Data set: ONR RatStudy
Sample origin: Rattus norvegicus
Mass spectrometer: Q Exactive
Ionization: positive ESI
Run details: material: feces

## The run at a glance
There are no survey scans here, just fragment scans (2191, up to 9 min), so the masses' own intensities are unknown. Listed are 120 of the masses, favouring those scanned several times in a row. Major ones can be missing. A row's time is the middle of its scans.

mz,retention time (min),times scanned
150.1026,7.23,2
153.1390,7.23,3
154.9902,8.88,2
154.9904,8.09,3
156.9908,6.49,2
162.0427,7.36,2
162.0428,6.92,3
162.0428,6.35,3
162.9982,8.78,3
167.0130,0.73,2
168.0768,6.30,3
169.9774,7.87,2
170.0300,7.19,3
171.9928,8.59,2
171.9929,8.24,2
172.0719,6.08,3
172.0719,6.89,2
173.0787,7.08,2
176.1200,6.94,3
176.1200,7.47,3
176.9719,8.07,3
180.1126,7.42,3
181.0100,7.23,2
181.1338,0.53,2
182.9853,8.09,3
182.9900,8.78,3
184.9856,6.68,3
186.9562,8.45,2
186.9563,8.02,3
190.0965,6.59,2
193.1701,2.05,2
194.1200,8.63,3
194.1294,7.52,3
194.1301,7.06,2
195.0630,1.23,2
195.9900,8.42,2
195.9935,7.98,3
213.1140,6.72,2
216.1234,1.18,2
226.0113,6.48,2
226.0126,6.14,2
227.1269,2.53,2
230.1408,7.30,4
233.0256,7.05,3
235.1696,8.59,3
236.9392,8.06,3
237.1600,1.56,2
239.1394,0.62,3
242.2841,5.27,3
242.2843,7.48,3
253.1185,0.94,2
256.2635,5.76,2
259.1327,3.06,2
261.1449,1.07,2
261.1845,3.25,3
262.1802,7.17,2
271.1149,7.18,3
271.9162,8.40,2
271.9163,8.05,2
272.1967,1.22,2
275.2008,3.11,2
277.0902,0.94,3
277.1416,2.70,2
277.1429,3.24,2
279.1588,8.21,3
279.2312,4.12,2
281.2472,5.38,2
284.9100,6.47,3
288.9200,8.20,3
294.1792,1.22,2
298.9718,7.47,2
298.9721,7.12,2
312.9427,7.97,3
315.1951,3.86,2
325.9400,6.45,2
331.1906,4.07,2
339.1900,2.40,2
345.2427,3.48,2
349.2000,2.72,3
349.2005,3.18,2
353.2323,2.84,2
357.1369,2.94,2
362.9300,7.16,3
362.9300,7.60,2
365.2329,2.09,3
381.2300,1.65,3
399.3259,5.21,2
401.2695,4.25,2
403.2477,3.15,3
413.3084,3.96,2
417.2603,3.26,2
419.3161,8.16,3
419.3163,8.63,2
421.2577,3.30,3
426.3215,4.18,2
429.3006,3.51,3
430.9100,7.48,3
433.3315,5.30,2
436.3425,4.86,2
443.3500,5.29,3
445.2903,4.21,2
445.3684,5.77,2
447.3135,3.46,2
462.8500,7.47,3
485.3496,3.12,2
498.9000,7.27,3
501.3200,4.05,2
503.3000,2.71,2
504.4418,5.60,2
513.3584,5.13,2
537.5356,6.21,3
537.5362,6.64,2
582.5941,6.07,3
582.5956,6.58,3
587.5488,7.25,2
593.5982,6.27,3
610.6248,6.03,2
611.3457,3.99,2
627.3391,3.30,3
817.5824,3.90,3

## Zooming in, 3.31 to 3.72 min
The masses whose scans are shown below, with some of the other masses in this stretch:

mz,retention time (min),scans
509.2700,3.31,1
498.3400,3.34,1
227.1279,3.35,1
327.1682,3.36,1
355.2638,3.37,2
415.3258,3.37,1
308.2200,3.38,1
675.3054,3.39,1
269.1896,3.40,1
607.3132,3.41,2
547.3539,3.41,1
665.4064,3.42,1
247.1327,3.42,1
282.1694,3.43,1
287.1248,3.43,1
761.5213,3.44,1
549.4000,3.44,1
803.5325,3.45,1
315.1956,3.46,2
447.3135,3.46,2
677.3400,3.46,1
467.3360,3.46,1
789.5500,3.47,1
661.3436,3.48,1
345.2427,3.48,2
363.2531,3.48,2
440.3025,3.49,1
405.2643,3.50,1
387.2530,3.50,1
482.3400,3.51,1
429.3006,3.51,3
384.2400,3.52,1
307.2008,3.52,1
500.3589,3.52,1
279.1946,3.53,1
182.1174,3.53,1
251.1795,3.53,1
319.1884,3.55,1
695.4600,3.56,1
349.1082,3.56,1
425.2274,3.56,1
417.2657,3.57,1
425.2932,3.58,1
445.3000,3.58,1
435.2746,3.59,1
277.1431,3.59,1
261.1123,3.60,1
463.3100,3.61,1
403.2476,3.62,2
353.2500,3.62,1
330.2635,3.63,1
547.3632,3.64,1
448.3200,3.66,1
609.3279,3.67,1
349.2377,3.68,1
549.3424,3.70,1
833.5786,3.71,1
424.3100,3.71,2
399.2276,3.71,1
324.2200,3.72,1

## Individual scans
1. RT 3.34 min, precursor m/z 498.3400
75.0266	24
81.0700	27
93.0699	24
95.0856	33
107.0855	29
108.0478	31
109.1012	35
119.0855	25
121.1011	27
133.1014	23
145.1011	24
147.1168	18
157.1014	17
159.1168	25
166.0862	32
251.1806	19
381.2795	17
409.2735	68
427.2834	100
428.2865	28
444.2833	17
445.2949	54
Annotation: Best ion formula, uncertain: C27H48NO7+. A better scan would help confirm this.

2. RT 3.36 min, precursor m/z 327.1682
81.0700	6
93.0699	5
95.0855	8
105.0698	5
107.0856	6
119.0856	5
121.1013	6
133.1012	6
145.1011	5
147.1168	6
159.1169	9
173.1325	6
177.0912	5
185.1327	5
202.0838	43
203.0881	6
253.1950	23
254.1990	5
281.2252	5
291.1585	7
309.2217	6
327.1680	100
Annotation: Low-mass fragments fit 173.1325 C13H17+, 159.1169 C12H15+, 133.1012 C10H13+, 107.0856 C8H11+, 95.0855 C7H11+.

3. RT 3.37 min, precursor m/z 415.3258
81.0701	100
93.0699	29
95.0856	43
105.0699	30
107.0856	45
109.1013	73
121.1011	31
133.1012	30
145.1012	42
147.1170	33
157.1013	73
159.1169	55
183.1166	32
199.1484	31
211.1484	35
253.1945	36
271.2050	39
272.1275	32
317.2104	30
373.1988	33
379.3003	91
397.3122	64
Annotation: Low-mass fragments fit 159.1169 C12H15+, 157.1013 C12H13+, 109.1013 C8H13+, 107.0856 C8H11+, 81.0701 C6H9+.

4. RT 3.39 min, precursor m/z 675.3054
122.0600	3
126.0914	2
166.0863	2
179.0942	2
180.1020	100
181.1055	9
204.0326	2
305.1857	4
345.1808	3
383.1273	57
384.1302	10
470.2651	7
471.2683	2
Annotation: Formula candidates: C37H47N4O4S2+, score 0.12.

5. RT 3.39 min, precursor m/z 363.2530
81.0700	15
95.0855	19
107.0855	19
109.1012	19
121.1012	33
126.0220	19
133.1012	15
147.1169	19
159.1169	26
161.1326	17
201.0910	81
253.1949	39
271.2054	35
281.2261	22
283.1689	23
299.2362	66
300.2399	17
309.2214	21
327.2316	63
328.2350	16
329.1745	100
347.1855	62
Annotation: Mass differences fit 2 H2O to 327.2316, 3 H2O to 309.2214, CH2O2 + H2O to 299.2362. Ion C22H35O4+, likely [M+H]+ of C22H34O4; structure open. Likely class: Steroids and steroid derivatives.
Candidates for C22H34O4 [M+H]+, with the chance of each:
- CC(C(=O)O)C1CCC2C3CCC4CC(O)CCC4(C)C3C(=O)CC12C: 20%
- CC1CCC2C3CCC(C(C)C(=O)O)C3(C)CC(=O)C23CCCC(C1)O3: 7%
- CC1C(=O)OC2CC3C4CCC5CC(O)C(O)CC5(C)C4CCC3(C)C21: 6%
- other: 67%

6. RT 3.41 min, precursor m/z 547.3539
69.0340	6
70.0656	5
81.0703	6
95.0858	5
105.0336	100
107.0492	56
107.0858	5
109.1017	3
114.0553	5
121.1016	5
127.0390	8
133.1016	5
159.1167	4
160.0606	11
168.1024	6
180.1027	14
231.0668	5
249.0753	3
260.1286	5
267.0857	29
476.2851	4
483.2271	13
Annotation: Low-mass fragments fit 114.0553 C5H8NO2+, 81.0703 C6H9+, 69.0340 C4H5O+. Formula candidates: C34H47N2O4+, score 0.22.

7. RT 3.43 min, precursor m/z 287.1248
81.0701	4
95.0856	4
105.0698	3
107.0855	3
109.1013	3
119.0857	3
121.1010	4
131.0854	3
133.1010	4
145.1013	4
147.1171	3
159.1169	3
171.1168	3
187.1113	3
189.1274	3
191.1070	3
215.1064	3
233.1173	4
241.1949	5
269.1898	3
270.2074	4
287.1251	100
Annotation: Ion C15H20NaO4+, likely [M+Na]+ of C15H20O4; structure open.

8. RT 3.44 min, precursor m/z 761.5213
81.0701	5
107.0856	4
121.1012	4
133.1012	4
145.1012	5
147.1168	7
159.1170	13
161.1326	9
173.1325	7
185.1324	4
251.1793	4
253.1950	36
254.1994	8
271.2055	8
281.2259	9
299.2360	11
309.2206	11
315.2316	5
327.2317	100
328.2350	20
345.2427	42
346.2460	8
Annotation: Fragment formulas: 345.2427 C22H33O3+, 327.2317 C22H31O2+, 309.2206 C22H29O+, 299.2360 C21H31O+, 253.1950 C19H25+, 159.1170 C12H15+. Best ion formula, uncertain: C44H73O10+.

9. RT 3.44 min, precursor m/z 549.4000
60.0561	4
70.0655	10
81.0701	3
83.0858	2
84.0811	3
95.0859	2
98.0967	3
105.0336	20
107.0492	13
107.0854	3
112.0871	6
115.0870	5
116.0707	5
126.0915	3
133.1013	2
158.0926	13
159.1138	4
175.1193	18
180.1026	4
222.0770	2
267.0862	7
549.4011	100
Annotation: Assigned ions: 175.1193 C6H15N4O2+, 158.0926 C6H12N3O2+, 112.0871 C5H10N3+, 107.0492 C7H7O+, 105.0336 C7H5O+, 70.0655 C4H8N+. Tentatively Arg-DCA, CC(CCC(=O)NC(CCCNC(=N)N)C(=O)O)C1CCC2C3CCC4CC(O)CCC4(C)C3CC(O)C12C or a related isomer (C30H52N4O5, [M+H]+).

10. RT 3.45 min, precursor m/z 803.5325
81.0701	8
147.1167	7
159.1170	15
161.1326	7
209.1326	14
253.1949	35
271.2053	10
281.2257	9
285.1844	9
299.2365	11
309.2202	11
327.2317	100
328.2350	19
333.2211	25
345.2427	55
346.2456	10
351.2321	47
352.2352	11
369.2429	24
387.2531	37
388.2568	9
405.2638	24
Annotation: Low-mass fragments fit 161.1326 C12H17+, 159.1170 C12H15+, 147.1167 C11H15+, 81.0701 C6H9+.

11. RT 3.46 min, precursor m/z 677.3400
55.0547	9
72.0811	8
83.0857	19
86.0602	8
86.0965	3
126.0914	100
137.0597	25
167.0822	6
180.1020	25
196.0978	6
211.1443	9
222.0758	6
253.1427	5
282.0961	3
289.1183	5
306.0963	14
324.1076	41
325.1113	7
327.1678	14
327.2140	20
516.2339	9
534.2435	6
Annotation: Low-mass fragments fit 86.0602 C4H8NO+, 83.0857 C6H11+, 72.0811 C4H10N+, 55.0547 C4H7+.

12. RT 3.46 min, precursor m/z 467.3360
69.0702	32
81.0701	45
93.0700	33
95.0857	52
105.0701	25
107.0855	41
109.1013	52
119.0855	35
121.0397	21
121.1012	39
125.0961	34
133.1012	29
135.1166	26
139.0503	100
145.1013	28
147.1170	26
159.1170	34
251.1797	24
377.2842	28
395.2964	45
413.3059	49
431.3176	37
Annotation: Mass differences fit 3 H2O to 413.3059. Fragment formulas: 413.3059 C27H41O3+, 395.2964 C27H39O2+, 109.1013 C8H13+, 107.0855 C8H11+, 95.0857 C7H11+, 81.0701 C6H9+. Best ion formula, uncertain: C27H47O6+.

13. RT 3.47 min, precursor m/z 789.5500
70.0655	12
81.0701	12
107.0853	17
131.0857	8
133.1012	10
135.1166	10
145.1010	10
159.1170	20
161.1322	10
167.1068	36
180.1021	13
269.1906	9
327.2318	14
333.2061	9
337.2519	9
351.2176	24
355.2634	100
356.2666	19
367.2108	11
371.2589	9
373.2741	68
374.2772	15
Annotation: Low-mass fragments fit 159.1170 C12H15+, 135.1166 C10H15+, 107.0853 C8H11+, 81.0701 C6H9+, 70.0655 C4H8N+.

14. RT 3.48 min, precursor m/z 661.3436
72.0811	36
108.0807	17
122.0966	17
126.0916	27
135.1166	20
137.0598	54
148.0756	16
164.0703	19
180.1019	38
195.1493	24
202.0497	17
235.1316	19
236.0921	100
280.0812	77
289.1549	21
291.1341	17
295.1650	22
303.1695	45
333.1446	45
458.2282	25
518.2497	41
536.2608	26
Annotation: Best ion formula, uncertain: C33H49N4O10+. A better scan would help confirm this.

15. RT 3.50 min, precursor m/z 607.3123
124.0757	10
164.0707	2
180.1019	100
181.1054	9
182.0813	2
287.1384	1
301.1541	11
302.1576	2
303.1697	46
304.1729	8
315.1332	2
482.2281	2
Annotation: Fragments: 303.1697 C17H23N2O3+, 301.1541 C17H21N2O3+, 180.1019 C10H14NO2+, 124.0757 C7H10NO+. Best ion formula, uncertain: C33H43N4O7+.

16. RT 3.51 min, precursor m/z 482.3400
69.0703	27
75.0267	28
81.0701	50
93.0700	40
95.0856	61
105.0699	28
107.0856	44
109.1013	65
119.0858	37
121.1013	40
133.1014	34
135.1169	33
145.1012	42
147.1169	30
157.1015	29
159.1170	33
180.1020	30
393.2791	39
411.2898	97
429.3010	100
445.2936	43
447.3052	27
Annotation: Mass differences fit H2O + NH3 to 447.3052. Low-mass fragments fit 145.1012 C11H13+, 109.1013 C8H13+, 107.0856 C8H11+, 95.0856 C7H11+, 81.0701 C6H9+. Formula candidates: C27H49NO4P+, score 0.10.

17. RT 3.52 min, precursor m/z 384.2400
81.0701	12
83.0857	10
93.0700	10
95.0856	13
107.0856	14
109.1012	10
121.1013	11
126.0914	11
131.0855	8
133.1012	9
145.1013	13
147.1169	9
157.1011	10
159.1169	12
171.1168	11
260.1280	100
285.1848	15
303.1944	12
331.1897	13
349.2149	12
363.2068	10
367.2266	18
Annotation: Ion C20H34NO6+, likely [M+NH4]+ of C20H30O6; structure open. A better scan would help confirm this.

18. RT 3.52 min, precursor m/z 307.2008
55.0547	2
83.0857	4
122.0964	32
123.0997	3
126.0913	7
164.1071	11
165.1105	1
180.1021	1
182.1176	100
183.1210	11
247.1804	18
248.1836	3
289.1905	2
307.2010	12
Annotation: Mass differences fit C2H4O2 to 247.1804. Assigned product ions: 182.1176 C10H16NO2+, 122.0964 C8H12N+. Best ion formula, uncertain: C17H27N2O3+.

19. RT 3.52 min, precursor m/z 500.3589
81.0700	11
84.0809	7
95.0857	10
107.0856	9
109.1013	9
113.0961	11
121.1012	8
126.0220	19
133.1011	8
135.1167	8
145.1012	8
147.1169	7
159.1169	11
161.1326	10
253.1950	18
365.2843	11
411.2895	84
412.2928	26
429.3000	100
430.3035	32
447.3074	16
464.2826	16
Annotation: Peaks explained: 429.3000 C27H41O4+, 411.2895 C27H39O3+. Tentatively CC(CCC(=O)C(O)C(O)CO)C1CCC2C3C(O)CC4CC(O)CCC4(C)C3CC(O)C12C or a related isomer (C27H46O7, [M+NH4]+).

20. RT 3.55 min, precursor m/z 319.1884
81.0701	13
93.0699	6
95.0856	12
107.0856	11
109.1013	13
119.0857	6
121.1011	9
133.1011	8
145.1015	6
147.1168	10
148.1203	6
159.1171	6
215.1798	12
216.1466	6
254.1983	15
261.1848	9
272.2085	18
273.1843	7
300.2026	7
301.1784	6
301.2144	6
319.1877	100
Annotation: Mass differences fit H2O to 301.1784, CH2O2 to 273.1843. Peaks explained: 215.1798 C16H23+, 147.1168 C11H15+, 109.1013 C8H13+, 107.0856 C8H11+, 95.0856 C7H11+, 81.0701 C6H9+. Ion C17H28NaO4+, likely [M+Na]+ of C17H28O4; structure open.

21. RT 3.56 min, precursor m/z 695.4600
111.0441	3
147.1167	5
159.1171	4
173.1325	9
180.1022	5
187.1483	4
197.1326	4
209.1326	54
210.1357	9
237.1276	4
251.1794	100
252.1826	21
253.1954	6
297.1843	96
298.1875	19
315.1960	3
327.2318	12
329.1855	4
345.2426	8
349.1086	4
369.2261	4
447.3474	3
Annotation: Low-mass fragments fit 173.1325 C13H17+, 147.1167 C11H15+.

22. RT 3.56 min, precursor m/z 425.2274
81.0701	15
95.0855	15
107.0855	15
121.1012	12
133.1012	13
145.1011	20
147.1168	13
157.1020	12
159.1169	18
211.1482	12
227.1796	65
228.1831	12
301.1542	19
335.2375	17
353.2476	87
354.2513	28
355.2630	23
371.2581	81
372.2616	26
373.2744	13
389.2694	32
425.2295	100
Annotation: Fragment formulas: 227.1796 C17H23+, 159.1169 C12H15+, 145.1011 C11H13+, 107.0855 C8H11+, 95.0855 C7H11+, 81.0701 C6H9+. Tentatively Dehydrocholic acid, CC(CCC(=O)O)C1CCC2C3C(=O)CC4CC(=O)CCC4(C)C3CC(=O)C12C or a related isomer (C24H34O5, [M+Na]+).
Candidates for C24H34O5 [M+Na]+, with the chance of each:
- Dehydrocholic acid, CC(CCC(=O)O)C1CCC2C3C(=O)CC4CC(=O)CCC4(C)C3CC(=O)C12C: 11%
- Telocinobufagin, CC12CCC(O)CC1(O)CCC1C2CCC2(C)C(c3ccc(=O)oc3)CCC12O: 8%
- Gamabufotalin, CC12CCC(O)CC1CCC1C2C(O)CC2(C)C(c3ccc(=O)oc3)CCC12O: 8%
- 12alpha-hydroxybufalin, CC12CCC(O)CC1CCC1C2CC(O)C2(C)C(c3ccc(=O)oc3)CCC12O: 6%
- Bufogenin B, CC12CCC(O)CC1CCC1C2CCC2(C)C(c3ccc(=O)oc3)C(O)CC12O: 5%
- other: 62%

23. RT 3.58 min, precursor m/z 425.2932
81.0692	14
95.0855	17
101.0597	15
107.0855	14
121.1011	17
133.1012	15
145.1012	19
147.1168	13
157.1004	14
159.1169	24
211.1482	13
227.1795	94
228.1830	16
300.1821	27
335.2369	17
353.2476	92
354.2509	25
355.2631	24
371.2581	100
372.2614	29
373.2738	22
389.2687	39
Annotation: Low-mass fragments fit 159.1169 C12H15+, 145.1012 C11H13+, 133.1012 C10H13+, 95.0855 C7H11+, 81.0692 C6H9+.

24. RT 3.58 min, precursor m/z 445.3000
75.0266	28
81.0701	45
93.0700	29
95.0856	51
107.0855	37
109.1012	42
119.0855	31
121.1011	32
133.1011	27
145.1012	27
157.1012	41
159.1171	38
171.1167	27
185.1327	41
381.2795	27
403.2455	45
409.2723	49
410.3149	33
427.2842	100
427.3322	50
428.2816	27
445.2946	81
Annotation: Low-mass fragments fit 159.1171 C12H15+, 157.1012 C12H13+, 109.1012 C8H13+, 95.0856 C7H11+, 81.0701 C6H9+.

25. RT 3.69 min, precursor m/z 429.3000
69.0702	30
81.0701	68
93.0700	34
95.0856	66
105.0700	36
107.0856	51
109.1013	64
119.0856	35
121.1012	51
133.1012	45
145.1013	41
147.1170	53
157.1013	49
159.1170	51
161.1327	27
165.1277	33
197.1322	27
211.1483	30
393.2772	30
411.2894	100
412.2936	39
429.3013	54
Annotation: Fragments: 411.2894 C27H39O3+, 81.0701 C6H9+. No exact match. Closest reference: Gitoxigenin, CC12CCC(O)CC1CCC1C2CCC2(C)C(C3=CC(=O)OC3)C(O)CC12O ([M+H-H2O]+ 373.2373), shifted by +56.0626 (+C4H8). (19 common, 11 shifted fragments) That gives C27H41O4+. The link is tentative.

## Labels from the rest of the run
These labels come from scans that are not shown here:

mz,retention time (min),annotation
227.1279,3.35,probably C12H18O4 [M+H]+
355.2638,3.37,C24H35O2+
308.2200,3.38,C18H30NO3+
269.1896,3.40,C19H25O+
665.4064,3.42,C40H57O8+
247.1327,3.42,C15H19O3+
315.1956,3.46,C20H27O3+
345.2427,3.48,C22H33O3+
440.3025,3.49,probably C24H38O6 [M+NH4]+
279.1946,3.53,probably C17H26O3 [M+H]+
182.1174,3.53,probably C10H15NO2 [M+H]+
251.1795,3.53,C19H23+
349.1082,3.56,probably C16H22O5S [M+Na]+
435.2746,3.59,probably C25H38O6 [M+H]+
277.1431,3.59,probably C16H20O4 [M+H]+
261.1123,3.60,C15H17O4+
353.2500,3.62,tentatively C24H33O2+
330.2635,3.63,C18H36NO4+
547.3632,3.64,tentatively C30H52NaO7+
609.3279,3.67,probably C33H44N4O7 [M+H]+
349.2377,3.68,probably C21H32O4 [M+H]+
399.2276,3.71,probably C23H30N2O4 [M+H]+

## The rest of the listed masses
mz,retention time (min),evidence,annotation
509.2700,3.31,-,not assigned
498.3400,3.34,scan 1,tentatively C27H48NO7+
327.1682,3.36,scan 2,not assigned
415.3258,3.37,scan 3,not assigned
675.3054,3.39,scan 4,not assigned
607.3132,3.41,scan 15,tentatively C33H43N4O7+
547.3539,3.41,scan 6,not assigned
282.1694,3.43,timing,probably [M+NH4]+ of the molecule that gives 287.1248 (C15H20O4)
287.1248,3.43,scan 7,probably C15H20O4 [M+Na]+
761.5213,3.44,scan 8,tentatively C44H73O10+
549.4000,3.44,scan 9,"tentatively Arg-DCA or an isomer, C30H52N4O5 [M+H]+"
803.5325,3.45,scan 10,not assigned
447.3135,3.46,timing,probably [M+H-2H2O]+ of the molecule that gives 500.3589 (C27H46O7)
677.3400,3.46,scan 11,not assigned
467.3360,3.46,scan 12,tentatively C27H47O6+
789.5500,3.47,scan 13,not assigned
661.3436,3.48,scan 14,tentatively C33H49N4O10+
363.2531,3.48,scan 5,probably C22H34O4 [M+H]+
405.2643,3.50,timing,probably [M+H-H2O]+ of the molecule that gives 440.3025 (C24H38O6)
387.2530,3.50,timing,probably [M+H-2H2O]+ of the molecule that gives 440.3025 (C24H38O6)
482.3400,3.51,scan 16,not assigned
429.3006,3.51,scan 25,C27H41O4+
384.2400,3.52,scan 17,probably C20H30O6 [M+NH4]+
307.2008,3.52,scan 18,tentatively C17H27N2O3+
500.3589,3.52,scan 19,"tentatively CC(CCC(=O)C(O)C(O)CO)C1CCC2C3C(O)CC4CC(O)CCC4(C)C3CC(O)C12C or an isomer, C27H46O7 [M+NH4]+"
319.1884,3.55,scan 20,probably C17H28O4 [M+Na]+
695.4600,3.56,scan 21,not assigned
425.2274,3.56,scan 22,"tentatively Dehydrocholic acid or an isomer, C24H34O5 [M+Na]+"
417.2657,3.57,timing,probably [M+H-H2O]+ of the molecule that gives 435.2746 (C25H38O6)
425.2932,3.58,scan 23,not assigned
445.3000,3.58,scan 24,not assigned
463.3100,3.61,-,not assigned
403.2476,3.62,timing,probably [M+H]+ of the molecule that gives 425.2274 (tentatively Dehydrocholic acid or an isomer)
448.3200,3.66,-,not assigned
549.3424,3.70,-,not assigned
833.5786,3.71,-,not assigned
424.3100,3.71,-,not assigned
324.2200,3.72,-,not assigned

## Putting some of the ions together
- At 3.43 min, 2 masses probably come from one molecule, C15H20O4: 287.1248 [M+Na]+ and 282.1694 [M+NH4]+.
- At 3.49 min, 3 masses probably come from one molecule, C24H38O6: 440.3025 [M+NH4]+, 405.2643 [M+H-H2O]+ and 387.2530 [M+H-2H2O]+.
- At 3.52 min, 2 masses probably come from one molecule, tentatively CC(CCC(=O)C(O)C(O)CO)C1CCC2C3C(O)CC4CC(O)CCC4(C)C3CC(O)C12C or an isomer (C27H46O7): 500.3589 [M+NH4]+ and 447.3135 [M+H-2H2O]+.
- At 3.56 min, 2 masses probably come from one molecule, tentatively Dehydrocholic acid or an isomer (C24H34O5): 425.2274 [M+Na]+ and 403.2476 [M+H]+.
- At 3.59 min, 2 masses probably come from one molecule, C25H38O6: 435.2746 [M+H]+ and 417.2657 [M+H-H2O]+.